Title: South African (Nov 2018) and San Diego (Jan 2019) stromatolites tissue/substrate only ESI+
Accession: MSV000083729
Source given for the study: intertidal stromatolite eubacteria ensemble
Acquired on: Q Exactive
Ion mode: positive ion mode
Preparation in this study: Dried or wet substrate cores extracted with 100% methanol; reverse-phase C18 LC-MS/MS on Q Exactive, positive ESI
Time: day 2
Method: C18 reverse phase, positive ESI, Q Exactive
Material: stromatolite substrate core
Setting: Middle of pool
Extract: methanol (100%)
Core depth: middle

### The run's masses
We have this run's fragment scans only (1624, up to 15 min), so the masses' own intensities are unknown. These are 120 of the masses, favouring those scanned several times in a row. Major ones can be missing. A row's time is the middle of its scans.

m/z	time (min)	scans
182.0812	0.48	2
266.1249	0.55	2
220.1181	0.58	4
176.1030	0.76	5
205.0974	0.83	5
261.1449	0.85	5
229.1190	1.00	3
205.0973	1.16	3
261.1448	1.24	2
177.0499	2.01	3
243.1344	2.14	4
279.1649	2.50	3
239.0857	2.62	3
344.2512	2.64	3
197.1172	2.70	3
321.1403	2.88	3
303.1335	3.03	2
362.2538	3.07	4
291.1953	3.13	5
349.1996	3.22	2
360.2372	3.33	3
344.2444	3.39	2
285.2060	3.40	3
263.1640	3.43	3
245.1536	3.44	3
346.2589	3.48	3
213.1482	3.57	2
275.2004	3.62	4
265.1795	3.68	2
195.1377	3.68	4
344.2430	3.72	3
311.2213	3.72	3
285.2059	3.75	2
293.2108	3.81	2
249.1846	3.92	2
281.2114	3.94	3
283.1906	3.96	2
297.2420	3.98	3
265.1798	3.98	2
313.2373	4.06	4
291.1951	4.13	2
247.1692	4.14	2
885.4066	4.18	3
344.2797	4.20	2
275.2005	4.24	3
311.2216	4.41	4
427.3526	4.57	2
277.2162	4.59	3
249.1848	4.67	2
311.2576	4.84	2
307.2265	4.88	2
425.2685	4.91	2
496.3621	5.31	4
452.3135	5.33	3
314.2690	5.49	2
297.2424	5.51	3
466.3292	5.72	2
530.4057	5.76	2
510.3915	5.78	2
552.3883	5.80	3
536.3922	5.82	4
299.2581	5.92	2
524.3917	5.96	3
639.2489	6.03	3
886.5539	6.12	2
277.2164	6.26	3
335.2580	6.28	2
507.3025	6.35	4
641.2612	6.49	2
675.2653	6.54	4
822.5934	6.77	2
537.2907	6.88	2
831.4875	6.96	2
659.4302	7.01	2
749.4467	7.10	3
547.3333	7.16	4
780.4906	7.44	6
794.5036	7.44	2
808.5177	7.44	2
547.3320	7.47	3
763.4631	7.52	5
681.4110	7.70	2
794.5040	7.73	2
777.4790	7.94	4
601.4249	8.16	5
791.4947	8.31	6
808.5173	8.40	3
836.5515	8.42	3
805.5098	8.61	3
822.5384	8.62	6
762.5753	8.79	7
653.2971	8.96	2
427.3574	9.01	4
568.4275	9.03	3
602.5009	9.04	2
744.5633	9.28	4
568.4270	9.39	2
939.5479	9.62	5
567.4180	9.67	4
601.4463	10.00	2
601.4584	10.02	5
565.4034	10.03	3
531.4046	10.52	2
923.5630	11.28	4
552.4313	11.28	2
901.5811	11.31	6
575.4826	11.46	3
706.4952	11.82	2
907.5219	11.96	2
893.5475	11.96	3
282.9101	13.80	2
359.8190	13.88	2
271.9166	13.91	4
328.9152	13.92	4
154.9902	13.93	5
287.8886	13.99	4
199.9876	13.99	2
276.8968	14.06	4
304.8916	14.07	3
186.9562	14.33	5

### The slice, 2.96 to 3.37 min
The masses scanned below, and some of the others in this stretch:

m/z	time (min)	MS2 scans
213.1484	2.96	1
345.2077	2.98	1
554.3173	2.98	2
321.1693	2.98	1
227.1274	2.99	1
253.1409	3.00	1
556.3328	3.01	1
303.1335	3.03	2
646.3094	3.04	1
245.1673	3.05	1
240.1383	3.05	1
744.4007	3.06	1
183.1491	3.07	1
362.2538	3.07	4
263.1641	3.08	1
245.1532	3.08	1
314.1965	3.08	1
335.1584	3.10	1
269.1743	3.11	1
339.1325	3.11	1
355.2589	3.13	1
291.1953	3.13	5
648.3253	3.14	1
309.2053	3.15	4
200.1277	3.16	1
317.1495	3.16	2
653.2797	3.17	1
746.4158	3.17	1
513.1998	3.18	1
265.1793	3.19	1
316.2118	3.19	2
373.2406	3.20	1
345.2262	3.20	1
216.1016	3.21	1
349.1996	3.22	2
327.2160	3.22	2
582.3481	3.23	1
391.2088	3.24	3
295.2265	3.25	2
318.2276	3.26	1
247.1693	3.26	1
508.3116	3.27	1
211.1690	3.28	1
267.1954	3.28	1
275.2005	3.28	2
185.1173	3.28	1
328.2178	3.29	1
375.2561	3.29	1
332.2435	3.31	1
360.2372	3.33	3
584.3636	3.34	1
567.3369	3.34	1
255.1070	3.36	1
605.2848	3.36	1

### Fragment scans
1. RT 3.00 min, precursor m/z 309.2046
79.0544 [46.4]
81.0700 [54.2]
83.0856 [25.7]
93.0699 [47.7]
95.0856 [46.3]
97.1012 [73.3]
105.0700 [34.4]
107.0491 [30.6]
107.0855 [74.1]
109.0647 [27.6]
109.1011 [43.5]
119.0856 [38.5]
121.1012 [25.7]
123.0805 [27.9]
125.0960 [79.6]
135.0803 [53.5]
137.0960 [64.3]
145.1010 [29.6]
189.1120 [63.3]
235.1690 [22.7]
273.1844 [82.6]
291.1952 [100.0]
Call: Composition C18H29O4+; not identified further.
Fragment ions:
79.0544 C6H7+
81.0700 C6H9+
83.0856 C6H11+
93.0699 C7H9+
95.0856 C7H11+
97.1012 C7H13+
105.0700 C8H9+
107.0491 C7H7O+
107.0855 C8H11+
109.0647 C7H9O+
109.1011 C8H13+
119.0856 C9H11+
123.0805 C8H11O+
125.0960 C8H13O+
135.0803 C9H11O+
137.0960 C9H13O+
145.1010 C11H13+
189.1120 C9H17O4+
235.1690 C15H23O2+ (loss of C3H6O2)
273.1844 C18H25O2+ (loss of 2 H2O)
291.1952 C18H27O3+ (loss of H2O)

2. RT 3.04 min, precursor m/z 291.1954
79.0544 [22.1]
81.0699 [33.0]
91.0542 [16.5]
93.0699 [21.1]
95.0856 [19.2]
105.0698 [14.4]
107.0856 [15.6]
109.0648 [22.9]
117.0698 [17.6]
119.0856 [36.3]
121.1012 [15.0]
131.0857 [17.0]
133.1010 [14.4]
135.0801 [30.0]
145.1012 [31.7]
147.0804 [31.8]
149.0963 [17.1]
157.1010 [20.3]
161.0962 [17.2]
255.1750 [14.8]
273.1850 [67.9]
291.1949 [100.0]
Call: Composition C18H27O3+; not identified further.
Fragment ions:
79.0544 C6H7+
81.0699 C6H9+
91.0542 C7H7+
93.0699 C7H9+
95.0856 C7H11+
105.0698 C8H9+
107.0856 C8H11+
109.0648 C7H9O+
117.0698 C9H9+
119.0856 C9H11+
131.0857 C10H11+
133.1010 C10H13+
135.0801 C9H11O+
145.1012 C11H13+
147.0804 C10H11O+
149.0963 C10H13O+
157.1010 C12H13+
161.0962 C11H13O+
255.1750 C18H23O+ (loss of 2 H2O)
273.1850 C18H25O2+ (loss of H2O)
291.1949 C18H27O3+ (precursor)

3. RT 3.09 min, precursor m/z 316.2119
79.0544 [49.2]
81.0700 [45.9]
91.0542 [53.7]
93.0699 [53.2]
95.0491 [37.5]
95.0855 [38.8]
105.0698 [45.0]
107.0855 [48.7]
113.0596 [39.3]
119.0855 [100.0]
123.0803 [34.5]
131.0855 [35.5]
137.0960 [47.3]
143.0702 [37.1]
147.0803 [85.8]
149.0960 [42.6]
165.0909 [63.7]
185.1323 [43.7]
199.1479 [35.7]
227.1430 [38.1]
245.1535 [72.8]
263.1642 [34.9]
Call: Ion C16H30NO5+, likely [M+NH4]+ of C16H26O5; structure open.
Fragment ions:
79.0544 C6H7+
81.0700 C6H9+
91.0542 C7H7+
93.0699 C7H9+
95.0491 C6H7O+
95.0855 C7H11+
105.0698 C8H9+
107.0855 C8H11+
113.0596 C6H9O2+
119.0855 C9H11+
123.0803 C8H11O+
131.0855 C10H11+
137.0960 C9H13O+
143.0702 C7H11O3+
147.0803 C10H11O+
149.0960 C10H13O+
165.0909 C10H13O2+
185.1323 C14H17+
199.1479 C15H19+
227.1430 C16H19O+
245.1535 C16H21O2+
263.1642 C16H23O3+ (loss of 2 H2O + NH3)

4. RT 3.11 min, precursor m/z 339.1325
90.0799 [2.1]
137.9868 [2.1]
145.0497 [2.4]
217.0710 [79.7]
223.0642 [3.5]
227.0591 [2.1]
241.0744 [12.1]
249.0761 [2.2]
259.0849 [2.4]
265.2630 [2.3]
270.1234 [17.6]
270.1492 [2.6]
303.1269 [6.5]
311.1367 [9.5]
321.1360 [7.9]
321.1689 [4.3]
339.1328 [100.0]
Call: Composition C17H20N2NaO4+; not identified further. Another ion of the same compound would help confirm this.
Fragment ions:
217.0710 C10H12NNaO3+•
270.1234 C15H19NaO3+•
311.1367 C16H20N2NaO3+ (loss of CO)
339.1328 C17H20N2NaO4+ (precursor)

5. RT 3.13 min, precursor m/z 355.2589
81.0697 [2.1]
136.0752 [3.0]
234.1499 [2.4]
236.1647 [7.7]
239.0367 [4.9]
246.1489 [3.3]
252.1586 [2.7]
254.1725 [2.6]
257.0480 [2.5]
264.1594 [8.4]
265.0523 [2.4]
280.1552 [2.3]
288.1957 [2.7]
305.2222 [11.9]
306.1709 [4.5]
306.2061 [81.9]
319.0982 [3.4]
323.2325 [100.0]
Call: Ion C19H35N2O4+, likely [M+H]+ of C19H34N2O4; structure open.
Fragment ions:
236.1647 C14H22NO2+
305.2222 C18H29N2O2+
306.2061 C18H28NO3+
323.2325 C18H31N2O3+ (loss of CH4O)

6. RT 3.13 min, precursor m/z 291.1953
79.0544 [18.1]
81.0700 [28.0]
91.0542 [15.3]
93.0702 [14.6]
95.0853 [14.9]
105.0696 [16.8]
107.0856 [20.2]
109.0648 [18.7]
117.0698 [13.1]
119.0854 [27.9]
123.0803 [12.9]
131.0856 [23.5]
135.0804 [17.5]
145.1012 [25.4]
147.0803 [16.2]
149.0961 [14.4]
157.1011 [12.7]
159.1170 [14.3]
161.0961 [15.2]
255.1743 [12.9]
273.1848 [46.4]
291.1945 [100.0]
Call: Composition C18H27O3+; not identified further.
Fragment ions:
79.0544 C6H7+
81.0700 C6H9+
91.0542 C7H7+
93.0702 C7H9+
95.0853 C7H11+
105.0696 C8H9+
107.0856 C8H11+
109.0648 C7H9O+
117.0698 C9H9+
119.0854 C9H11+
123.0803 C8H11O+
131.0856 C10H11+
135.0804 C9H11O+
145.1012 C11H13+
147.0803 C10H11O+
149.0961 C10H13O+
157.1011 C12H13+
159.1170 C12H15+
161.0961 C11H13O+
255.1743 C18H23O+ (loss of 2 H2O)
273.1848 C18H25O2+ (loss of H2O)
291.1945 C18H27O3+ (precursor)

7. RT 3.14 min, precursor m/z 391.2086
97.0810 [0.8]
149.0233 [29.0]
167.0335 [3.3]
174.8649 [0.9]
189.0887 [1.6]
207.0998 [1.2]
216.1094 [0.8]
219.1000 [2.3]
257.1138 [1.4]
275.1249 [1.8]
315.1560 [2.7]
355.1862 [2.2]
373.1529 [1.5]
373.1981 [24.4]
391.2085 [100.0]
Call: Ion C20H32NaO6+, likely [M+Na]+ of C20H32O6; structure open. Likely class: Fatty Acyls.
Fragment ions:
149.0233 C8H5O3+
167.0335 C8H7O4+
189.0887 C10H14NaO2+
207.0998 C10H16NaO3+
219.1000 C11H16NaO3+
257.1138 C14H18NaO3+
275.1249 C14H20NaO4+
315.1560 C17H24NaO4+ (loss of C3H8O2)
373.1981 C20H30NaO5+ (loss of H2O)
391.2085 C20H32NaO6+ (precursor)

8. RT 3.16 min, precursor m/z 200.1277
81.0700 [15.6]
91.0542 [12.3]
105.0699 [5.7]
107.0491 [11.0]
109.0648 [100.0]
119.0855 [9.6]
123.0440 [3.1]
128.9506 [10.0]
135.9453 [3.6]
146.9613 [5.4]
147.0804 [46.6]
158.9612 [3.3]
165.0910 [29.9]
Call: Ion C10H18NO3+, likely [M+NH4]+ of C10H14O3; structure open.
Fragment ions:
81.0700 C6H9+
91.0542 C7H7+
105.0699 C8H9+
107.0491 C7H7O+
109.0648 C7H9O+ (loss of C3H9NO2)
119.0855 C9H11+
147.0804 C10H11O+ (loss of 2 H2O + NH3)
165.0910 C10H13O2+ (loss of H2O + NH3)

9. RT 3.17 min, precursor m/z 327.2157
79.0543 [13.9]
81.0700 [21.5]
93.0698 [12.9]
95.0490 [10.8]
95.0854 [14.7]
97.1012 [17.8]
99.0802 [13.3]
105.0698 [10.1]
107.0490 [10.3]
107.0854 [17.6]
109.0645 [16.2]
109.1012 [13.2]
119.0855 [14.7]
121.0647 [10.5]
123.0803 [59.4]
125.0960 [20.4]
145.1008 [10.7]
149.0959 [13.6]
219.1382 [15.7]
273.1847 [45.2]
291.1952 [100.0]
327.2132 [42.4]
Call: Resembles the [M+H-H2O]+ spectrum of FA 18:2;O3 (m/z 311.2217); the precursor differs by +O. That gives C18H31O5+. Treat the relationship as a lead only.
Fragment ions:
79.0543 C6H7+
81.0700 C6H9+
93.0698 C7H9+
95.0490 C6H7O+
95.0854 C7H11+
97.1012 C7H13+
99.0802 C6H11O+
105.0698 C8H9+
107.0490 C7H7O+
107.0854 C8H11+
109.0645 C7H9O+
109.1012 C8H13+
119.0855 C9H11+
121.0647 C8H9O+
123.0803 C8H11O+
125.0960 C8H13O+
145.1008 C11H13+
149.0959 C10H13O+
273.1847 C18H25O2+ (loss of 3 H2O)
291.1952 C18H27O3+ (loss of 2 H2O)
327.2132 C18H31O5+ (precursor)

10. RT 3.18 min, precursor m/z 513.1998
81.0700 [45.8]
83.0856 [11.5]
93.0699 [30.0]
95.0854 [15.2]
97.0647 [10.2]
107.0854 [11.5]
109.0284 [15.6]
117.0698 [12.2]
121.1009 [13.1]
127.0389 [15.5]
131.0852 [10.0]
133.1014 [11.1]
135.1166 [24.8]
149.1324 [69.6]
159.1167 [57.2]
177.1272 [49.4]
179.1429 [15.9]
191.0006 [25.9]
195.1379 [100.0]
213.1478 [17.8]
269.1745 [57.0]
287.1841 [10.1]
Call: Low-mass fragments fit 159.1167 C12H15+, 149.1324 C11H17+, 135.1166 C10H15+, 133.1014 C10H13+, 131.0852 C10H11+, 127.0389 C6H7O3+, 117.0698 C9H9+, 109.0284 C6H5O2+, 107.0854 C8H11+, 97.0647 C6H9O+, 95.0854 C7H11+, 93.0699 C7H9+, 83.0856 C6H11+, 81.0700 C6H9+. Tentative formulas, best first: C21H37O12S+ 0.19. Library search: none.

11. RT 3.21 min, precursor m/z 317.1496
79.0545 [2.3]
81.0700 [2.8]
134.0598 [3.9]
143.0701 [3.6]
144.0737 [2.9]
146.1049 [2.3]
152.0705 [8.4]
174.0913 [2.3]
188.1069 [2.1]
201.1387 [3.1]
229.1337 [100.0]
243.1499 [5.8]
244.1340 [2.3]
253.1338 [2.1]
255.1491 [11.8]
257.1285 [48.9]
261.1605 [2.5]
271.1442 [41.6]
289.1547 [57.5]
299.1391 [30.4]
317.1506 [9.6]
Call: Ion C17H21N2O4+, likely [M+H]+ of C17H20N2O4; structure open.
Structure candidates for C17H20N2O4 [M+H]+, most likely first:
CCC1=C(C)C(=O)NC1=Cc1[nH]c(C=O)c(CCC(=O)O)c1C (in silico), p=0.11
CCC1=C(C)C(=Cc2[nH]c(C=O)c(CCC(=O)O)c2C)NC1=O (in silico), p=0.05
something else, p=0.84
Fragment ions:
152.0705 C8H10NO2+
229.1337 C14H17N2O+ (loss of C3H4O3)
243.1499 C15H19N2O+ (loss of C2H2O3)
255.1491 C16H19N2O+ (loss of CH2O3)
257.1285 C15H17N2O2+ (loss of C2H4O2)
271.1442 C16H19N2O2+ (loss of CH2O2)
289.1547 C16H21N2O3+ (loss of CO)
299.1391 C17H19N2O3+ (loss of H2O)
317.1506 C17H21N2O4+ (precursor)

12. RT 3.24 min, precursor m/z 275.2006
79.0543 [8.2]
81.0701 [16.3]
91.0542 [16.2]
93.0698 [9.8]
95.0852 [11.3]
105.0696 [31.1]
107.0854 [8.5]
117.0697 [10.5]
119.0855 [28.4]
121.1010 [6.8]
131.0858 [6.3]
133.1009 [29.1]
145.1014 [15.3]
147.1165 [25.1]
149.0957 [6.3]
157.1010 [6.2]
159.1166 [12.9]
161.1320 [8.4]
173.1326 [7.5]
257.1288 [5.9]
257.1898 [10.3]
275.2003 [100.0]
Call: Composition C18H27O2+; not identified further. Likely class: Fatty Acyls.
Fragment ions:
79.0543 C6H7+
81.0701 C6H9+
91.0542 C7H7+
93.0698 C7H9+
95.0852 C7H11+
105.0696 C8H9+
107.0854 C8H11+
117.0697 C9H9+
119.0855 C9H11+
131.0858 C10H11+
133.1009 C10H13+
145.1014 C11H13+
147.1165 C11H15+
149.0957 C10H13O+
157.1010 C12H13+
159.1166 C12H15+
161.1320 C12H17+
173.1326 C13H17+
257.1898 C18H25O+ (loss of H2O)
275.2003 C18H27O2+ (precursor)

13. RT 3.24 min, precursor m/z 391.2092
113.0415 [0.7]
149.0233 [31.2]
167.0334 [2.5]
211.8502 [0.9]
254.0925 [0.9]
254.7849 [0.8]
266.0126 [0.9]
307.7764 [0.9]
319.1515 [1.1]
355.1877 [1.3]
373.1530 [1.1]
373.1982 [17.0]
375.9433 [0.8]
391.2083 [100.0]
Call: Ion C20H32NaO6+, likely [M+Na]+ of C20H32O6; structure open. Likely class: Fatty Acyls.
Fragment ions:
149.0233 C8H5O3+
167.0334 C8H7O4+
373.1982 C20H30NaO5+ (loss of H2O)
391.2083 C20H32NaO6+ (precursor)

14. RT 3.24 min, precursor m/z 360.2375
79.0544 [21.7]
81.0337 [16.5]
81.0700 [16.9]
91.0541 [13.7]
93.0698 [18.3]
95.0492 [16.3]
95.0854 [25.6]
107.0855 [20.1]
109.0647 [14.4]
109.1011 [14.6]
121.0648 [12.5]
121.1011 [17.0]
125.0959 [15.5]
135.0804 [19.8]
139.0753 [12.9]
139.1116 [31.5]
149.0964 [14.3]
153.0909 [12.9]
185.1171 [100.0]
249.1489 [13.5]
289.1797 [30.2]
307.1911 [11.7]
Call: Ion C18H34NO6+, likely [M+NH4]+ of C18H30O6; structure open.
Fragment ions:
79.0544 C6H7+
81.0337 C5H5O+
81.0700 C6H9+
91.0541 C7H7+
93.0698 C7H9+
95.0492 C6H7O+
95.0854 C7H11+
107.0855 C8H11+
109.0647 C7H9O+
109.1011 C8H13+
121.0648 C8H9O+
125.0959 C8H13O+
135.0804 C9H11O+
139.0753 C8H11O2+
139.1116 C9H15O+
149.0964 C10H13O+
153.0909 C9H13O2+
185.1171 C10H17O3+
249.1489 C15H21O3+
289.1797 C18H25O3+
307.1911 C18H27O4+ (loss of 2 H2O + NH3)

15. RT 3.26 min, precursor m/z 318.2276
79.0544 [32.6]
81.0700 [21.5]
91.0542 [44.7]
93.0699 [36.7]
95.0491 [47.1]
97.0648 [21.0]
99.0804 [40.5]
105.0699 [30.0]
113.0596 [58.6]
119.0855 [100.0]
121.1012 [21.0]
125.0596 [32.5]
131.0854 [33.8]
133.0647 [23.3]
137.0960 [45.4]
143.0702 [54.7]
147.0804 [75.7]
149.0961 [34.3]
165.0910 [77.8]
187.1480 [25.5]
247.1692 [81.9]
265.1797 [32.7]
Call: Ion C16H32NO5+, likely [M+NH4]+ of C16H28O5; structure open.
Fragment ions:
79.0544 C6H7+
81.0700 C6H9+
91.0542 C7H7+
93.0699 C7H9+
95.0491 C6H7O+
97.0648 C6H9O+
99.0804 C6H11O+
105.0699 C8H9+
113.0596 C6H9O2+
119.0855 C9H11+
125.0596 C7H9O2+
131.0854 C10H11+
133.0647 C9H9O+
137.0960 C9H13O+
143.0702 C7H11O3+
147.0804 C10H11O+
149.0961 C10H13O+
165.0910 C10H13O2+
187.1480 C14H19+
247.1692 C16H23O2+
265.1797 C16H25O3+ (loss of 2 H2O + NH3)

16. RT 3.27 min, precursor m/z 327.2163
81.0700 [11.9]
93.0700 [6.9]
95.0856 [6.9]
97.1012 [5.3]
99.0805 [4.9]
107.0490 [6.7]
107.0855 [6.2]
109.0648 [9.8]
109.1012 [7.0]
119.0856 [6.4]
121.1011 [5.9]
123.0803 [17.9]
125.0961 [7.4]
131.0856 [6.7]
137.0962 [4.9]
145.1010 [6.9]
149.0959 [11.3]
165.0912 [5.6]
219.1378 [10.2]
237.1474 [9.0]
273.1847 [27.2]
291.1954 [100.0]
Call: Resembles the [M+H-H2O]+ spectrum of FA 18:2;O3 (m/z 311.2217); the precursor differs by +O. Ion formula C18H31O5+. The scaffold is a hypothesis.
Fragment ions:
81.0700 C6H9+
93.0700 C7H9+
95.0856 C7H11+
97.1012 C7H13+
99.0805 C6H11O+
107.0490 C7H7O+
107.0855 C8H11+
109.0648 C7H9O+
109.1012 C8H13+
119.0856 C9H11+
123.0803 C8H11O+
125.0961 C8H13O+
131.0856 C10H11+
137.0962 C9H13O+
145.1010 C11H13+
149.0959 C10H13O+
165.0912 C10H13O2+
273.1847 C18H25O2+ (loss of 3 H2O)
291.1954 C18H27O3+ (loss of 2 H2O)

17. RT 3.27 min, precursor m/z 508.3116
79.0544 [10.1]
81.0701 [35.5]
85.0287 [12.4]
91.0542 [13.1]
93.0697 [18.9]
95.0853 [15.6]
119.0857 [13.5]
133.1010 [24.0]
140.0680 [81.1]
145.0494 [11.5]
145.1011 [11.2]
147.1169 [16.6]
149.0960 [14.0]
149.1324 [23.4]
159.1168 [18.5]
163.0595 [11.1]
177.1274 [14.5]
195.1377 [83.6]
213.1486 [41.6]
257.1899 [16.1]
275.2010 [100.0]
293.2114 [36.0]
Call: Ion C24H46NO10+, likely [M+NH4]+ of C24H42O10; structure open.
Fragment ions:
79.0544 C6H7+
81.0701 C6H9+
85.0287 C4H5O2+
91.0542 C7H7+
93.0697 C7H9+
95.0853 C7H11+
119.0857 C9H11+
133.1010 C10H13+
145.0494 C6H9O4+
145.1011 C11H13+
147.1169 C11H15+
149.0960 C10H13O+
149.1324 C11H17+
159.1168 C12H15+
163.0595 C6H11O5+
177.1274 C12H17O+
195.1377 C12H19O2+
213.1486 C12H21O3+
257.1899 C18H25O+
275.2010 C18H27O2+

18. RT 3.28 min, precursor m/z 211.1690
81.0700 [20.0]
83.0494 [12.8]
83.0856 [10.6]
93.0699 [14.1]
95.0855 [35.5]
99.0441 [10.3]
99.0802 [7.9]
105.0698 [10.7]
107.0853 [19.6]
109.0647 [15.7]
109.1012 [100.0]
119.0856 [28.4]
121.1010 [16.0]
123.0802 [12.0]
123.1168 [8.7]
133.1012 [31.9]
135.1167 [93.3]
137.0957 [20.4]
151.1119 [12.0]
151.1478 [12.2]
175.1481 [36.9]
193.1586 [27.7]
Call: Ion C13H23O2+, likely [M+H]+ of C13H22O2; structure open.
Fragment ions:
81.0700 C6H9+
83.0494 C5H7O+
83.0856 C6H11+
93.0699 C7H9+
95.0855 C7H11+
99.0441 C5H7O2+
99.0802 C6H11O+
105.0698 C8H9+
107.0853 C8H11+
109.0647 C7H9O+
109.1012 C8H13+
123.0802 C8H11O+ (loss of C5H12O)
123.1168 C9H15+ (loss of C4H8O2)
133.1012 C10H13+
135.1167 C10H15+ (loss of C3H8O2)
137.0957 C9H13O+ (loss of C4H10O)
151.1119 C10H15O+ (loss of C3H8O)
151.1478 C11H19+ (loss of C2H4O2)
175.1481 C13H19+ (loss of 2 H2O)
193.1586 C13H21O+ (loss of H2O)

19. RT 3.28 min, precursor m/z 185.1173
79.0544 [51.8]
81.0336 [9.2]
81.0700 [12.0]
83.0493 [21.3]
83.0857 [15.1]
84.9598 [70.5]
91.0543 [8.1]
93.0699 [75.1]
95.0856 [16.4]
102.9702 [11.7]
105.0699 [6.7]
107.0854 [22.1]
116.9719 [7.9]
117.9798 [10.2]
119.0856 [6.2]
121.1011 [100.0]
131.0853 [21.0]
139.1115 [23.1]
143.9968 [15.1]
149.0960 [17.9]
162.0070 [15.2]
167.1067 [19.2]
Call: Ion C10H17O3+, likely [M+H]+ of C10H16O3; structure open.
Fragment ions:
79.0544 C6H7+
81.0336 C5H5O+
81.0700 C6H9+
83.0493 C5H7O+
83.0857 C6H11+
91.0543 C7H7+
93.0699 C7H9+ (loss of C3H8O3)
95.0856 C7H11+ (loss of C3H6O3)
105.0699 C8H9+
107.0854 C8H11+ (loss of C2H6O3)
119.0856 C9H11+
131.0853 C10H11+ (loss of 3 H2O)
139.1115 C9H15O+ (loss of CH2O2)
149.0960 C10H13O+ (loss of 2 H2O)
167.1067 C10H15O2+ (loss of H2O)

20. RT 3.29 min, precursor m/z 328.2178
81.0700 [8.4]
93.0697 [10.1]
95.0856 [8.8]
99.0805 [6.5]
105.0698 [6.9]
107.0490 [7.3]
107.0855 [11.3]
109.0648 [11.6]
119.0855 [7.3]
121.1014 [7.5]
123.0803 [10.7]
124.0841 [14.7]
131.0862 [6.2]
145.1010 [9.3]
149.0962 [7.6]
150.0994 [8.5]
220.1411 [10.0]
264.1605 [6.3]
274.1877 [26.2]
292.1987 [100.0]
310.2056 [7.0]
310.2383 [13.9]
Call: Low-mass fragments fit 123.0803 C8H11O+, 119.0855 C9H11+, 109.0648 C7H9O+, 107.0855 C8H11+, 107.0490 C7H7O+, 105.0698 C8H9+, 99.0805 C6H11O+, 95.0856 C7H11+, 93.0697 C7H9+, 81.0700 C6H9+. No confident formula. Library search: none.

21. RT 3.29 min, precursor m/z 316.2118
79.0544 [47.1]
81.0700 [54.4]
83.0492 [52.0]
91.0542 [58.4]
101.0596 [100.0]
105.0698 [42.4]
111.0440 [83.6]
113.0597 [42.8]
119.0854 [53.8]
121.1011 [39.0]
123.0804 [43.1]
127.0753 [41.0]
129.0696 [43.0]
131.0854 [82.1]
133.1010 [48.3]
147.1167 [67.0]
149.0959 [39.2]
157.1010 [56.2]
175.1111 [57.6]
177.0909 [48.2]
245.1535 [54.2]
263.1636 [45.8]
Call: Ion C16H30NO5+, likely [M+NH4]+ of C16H26O5; structure open.
Fragment ions:
79.0544 C6H7+
81.0700 C6H9+
83.0492 C5H7O+
91.0542 C7H7+
101.0596 C5H9O2+
105.0698 C8H9+
111.0440 C6H7O2+
113.0597 C6H9O2+
119.0854 C9H11+
123.0804 C8H11O+
127.0753 C7H11O2+
129.0696 C10H9+
131.0854 C10H11+
133.1010 C10H13+
147.1167 C11H15+
149.0959 C10H13O+
157.1010 C12H13+
245.1535 C16H21O2+
263.1636 C16H23O3+ (loss of 2 H2O + NH3)

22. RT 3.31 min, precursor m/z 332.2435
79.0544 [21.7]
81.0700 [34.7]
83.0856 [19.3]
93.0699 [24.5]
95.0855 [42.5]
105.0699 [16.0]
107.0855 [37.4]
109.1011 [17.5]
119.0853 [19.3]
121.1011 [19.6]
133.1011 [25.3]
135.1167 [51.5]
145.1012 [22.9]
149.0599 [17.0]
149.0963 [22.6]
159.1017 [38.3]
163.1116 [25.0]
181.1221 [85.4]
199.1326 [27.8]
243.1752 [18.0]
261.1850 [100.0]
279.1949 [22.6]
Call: Ion C17H34NO5+, likely [M+NH4]+ of C17H30O5; structure open.
Fragment ions:
79.0544 C6H7+
81.0700 C6H9+
83.0856 C6H11+
93.0699 C7H9+
95.0855 C7H11+
105.0699 C8H9+
107.0855 C8H11+
109.1011 C8H13+
119.0853 C9H11+
133.1011 C10H13+
135.1167 C10H15+
145.1012 C11H13+
149.0599 C9H9O2+
149.0963 C10H13O+
159.1017 C8H15O3+
163.1116 C11H15O+
181.1221 C11H17O2+
199.1326 C11H19O3+
243.1752 C17H23O+
261.1850 C17H25O2+
279.1949 C17H27O3+ (loss of 2 H2O + NH3)

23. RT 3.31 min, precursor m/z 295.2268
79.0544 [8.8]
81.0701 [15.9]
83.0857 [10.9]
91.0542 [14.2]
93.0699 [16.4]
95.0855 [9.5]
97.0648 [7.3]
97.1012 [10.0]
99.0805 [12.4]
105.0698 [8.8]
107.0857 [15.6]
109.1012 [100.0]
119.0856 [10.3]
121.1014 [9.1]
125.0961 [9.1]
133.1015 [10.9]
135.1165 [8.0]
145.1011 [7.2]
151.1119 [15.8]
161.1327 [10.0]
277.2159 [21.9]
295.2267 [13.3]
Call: Composition C18H31O3+; not identified further.
Fragment ions:
79.0544 C6H7+
81.0701 C6H9+
83.0857 C6H11+
91.0542 C7H7+
93.0699 C7H9+
95.0855 C7H11+
97.0648 C6H9O+
97.1012 C7H13+
99.0805 C6H11O+
105.0698 C8H9+
107.0857 C8H11+
109.1012 C8H13+
119.0856 C9H11+
125.0961 C8H13O+
133.1015 C10H13+
135.1165 C10H15+
145.1011 C11H13+
151.1119 C10H15O+
161.1327 C12H17+
277.2159 C18H29O2+ (loss of H2O)
295.2267 C18H31O3+ (precursor)

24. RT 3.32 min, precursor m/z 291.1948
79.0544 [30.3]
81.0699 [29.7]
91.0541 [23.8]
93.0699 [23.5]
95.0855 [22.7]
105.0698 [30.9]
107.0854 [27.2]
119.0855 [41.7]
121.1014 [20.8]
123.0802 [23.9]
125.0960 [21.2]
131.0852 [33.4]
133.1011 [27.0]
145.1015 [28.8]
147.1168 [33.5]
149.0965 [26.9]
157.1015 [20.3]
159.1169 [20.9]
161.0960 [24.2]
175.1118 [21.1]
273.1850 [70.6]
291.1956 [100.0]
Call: Composition C18H27O3+; not identified further.
Fragment ions:
79.0544 C6H7+
81.0699 C6H9+
91.0541 C7H7+
93.0699 C7H9+
95.0855 C7H11+
105.0698 C8H9+
107.0854 C8H11+
119.0855 C9H11+
123.0802 C8H11O+
125.0960 C8H13O+
131.0852 C10H11+
133.1011 C10H13+
145.1015 C11H13+
147.1168 C11H15+
149.0965 C10H13O+
157.1015 C12H13+
159.1169 C12H15+
161.0960 C11H13O+
175.1118 C12H15O+
273.1850 C18H25O2+ (loss of H2O)
291.1956 C18H27O3+ (precursor)

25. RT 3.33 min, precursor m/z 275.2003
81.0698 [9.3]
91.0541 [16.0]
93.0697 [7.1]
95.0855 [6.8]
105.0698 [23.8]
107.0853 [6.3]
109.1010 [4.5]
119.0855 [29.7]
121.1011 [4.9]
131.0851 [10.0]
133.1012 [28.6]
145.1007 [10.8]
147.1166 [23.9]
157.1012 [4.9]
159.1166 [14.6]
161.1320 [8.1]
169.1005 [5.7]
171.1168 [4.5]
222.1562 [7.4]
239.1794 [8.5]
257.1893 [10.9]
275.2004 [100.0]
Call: Composition C18H27O2+; not identified further. Likely class: Fatty Acyls.
Fragment ions:
81.0698 C6H9+
91.0541 C7H7+
93.0697 C7H9+
95.0855 C7H11+
105.0698 C8H9+
107.0853 C8H11+
109.1010 C8H13+
119.0855 C9H11+
131.0851 C10H11+
133.1012 C10H13+
145.1007 C11H13+
147.1166 C11H15+
157.1012 C12H13+
159.1166 C12H15+
161.1320 C12H17+
171.1168 C13H15+
239.1794 C18H23+ (loss of 2 H2O)
257.1893 C18H25O+ (loss of H2O)
275.2004 C18H27O2+ (precursor)

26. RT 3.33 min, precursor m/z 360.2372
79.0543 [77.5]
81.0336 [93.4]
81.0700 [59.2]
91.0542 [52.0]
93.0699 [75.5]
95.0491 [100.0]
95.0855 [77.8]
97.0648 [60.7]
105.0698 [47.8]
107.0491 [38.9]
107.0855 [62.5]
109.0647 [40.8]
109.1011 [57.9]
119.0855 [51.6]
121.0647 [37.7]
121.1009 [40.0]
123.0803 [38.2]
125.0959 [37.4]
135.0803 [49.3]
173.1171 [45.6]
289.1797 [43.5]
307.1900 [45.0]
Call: Ion C18H34NO6+, likely [M+NH4]+ of C18H30O6; structure open.
Fragment ions:
79.0543 C6H7+
81.0336 C5H5O+
81.0700 C6H9+
91.0542 C7H7+
93.0699 C7H9+
95.0491 C6H7O+
95.0855 C7H11+
97.0648 C6H9O+
105.0698 C8H9+
107.0491 C7H7O+
107.0855 C8H11+
109.0647 C7H9O+
109.1011 C8H13+
119.0855 C9H11+
121.0647 C8H9O+
123.0803 C8H11O+
125.0959 C8H13O+
135.0803 C9H11O+
173.1171 C9H17O3+
289.1797 C18H25O3+
307.1900 C18H27O4+ (loss of 2 H2O + NH3)

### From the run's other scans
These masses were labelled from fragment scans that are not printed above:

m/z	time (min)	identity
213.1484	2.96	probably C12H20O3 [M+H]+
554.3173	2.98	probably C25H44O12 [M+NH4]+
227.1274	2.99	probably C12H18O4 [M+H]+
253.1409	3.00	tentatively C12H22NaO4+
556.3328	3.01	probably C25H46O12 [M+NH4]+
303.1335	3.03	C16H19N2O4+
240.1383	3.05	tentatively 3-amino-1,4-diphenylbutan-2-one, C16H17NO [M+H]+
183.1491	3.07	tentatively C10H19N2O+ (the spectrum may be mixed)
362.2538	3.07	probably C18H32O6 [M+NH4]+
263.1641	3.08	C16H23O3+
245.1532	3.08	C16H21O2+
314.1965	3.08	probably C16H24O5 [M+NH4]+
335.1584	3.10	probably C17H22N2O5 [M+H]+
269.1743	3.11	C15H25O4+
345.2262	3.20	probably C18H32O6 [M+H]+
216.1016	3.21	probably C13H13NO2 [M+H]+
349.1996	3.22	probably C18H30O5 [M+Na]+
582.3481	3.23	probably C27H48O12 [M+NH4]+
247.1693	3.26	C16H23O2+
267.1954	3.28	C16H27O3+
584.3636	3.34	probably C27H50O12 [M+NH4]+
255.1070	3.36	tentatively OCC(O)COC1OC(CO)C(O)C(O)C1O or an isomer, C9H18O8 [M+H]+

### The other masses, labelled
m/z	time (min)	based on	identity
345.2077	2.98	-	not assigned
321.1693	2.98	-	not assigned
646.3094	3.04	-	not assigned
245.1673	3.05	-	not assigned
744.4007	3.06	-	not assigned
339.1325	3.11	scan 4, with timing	probably [M+Na]+ of the molecule that gives 317.1495 (C17H20N2O4)
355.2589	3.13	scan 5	probably C19H34N2O4 [M+H]+
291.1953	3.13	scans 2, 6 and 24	C18H27O3+
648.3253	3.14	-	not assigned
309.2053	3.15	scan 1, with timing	probably [M+H-2H2O]+ of the molecule that gives 345.2262 (C18H32O6)
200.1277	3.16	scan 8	probably C10H14O3 [M+NH4]+
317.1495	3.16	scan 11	probably C17H20N2O4 [M+H]+
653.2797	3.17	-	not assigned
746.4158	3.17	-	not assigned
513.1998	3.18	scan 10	not assigned
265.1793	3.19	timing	probably [M+H-2H2O]+ of the molecule that gives 318.2276 (C16H28O5)
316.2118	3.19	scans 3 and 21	probably C16H26O5 [M+NH4]+
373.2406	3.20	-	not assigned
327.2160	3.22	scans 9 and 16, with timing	probably [M+H-H2O]+ of the molecule that gives 345.2262 (C18H32O6)
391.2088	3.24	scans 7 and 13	probably C20H32O6 [M+Na]+
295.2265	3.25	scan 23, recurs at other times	C18H31O3+ (perhaps background, or a peak's tail)
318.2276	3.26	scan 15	probably C16H28O5 [M+NH4]+
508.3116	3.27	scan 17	probably C24H42O10 [M+NH4]+
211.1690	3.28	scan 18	probably C13H22O2 [M+H]+
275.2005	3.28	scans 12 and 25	C18H27O2+
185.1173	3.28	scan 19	probably C10H16O3 [M+H]+
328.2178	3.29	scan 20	not assigned
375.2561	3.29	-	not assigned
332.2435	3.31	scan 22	probably C17H30O5 [M+NH4]+
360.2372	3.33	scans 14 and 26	probably C18H30O6 [M+NH4]+
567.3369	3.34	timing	probably [M+H]+ of the molecule that gives 584.3636 (C27H50O12)
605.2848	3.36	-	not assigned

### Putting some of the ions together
- At 3.16 min, 2 masses probably come from one molecule, C17H20N2O4: 317.1495 [M+H]+ and 339.1325 [M+Na]+.
- At 3.20 min, 3 masses probably come from one molecule, C18H32O6: 345.2262 [M+H]+, 327.2160 [M+H-H2O]+ and 309.2053 [M+H-2H2O]+.
- At 3.26 min, 2 masses probably come from one molecule, C16H28O5: 318.2276 [M+NH4]+ and 265.1793 [M+H-2H2O]+.
- At 3.34 min, 2 masses probably come from one molecule, C27H50O12: 584.3636 [M+NH4]+ and 567.3369 [M+H]+.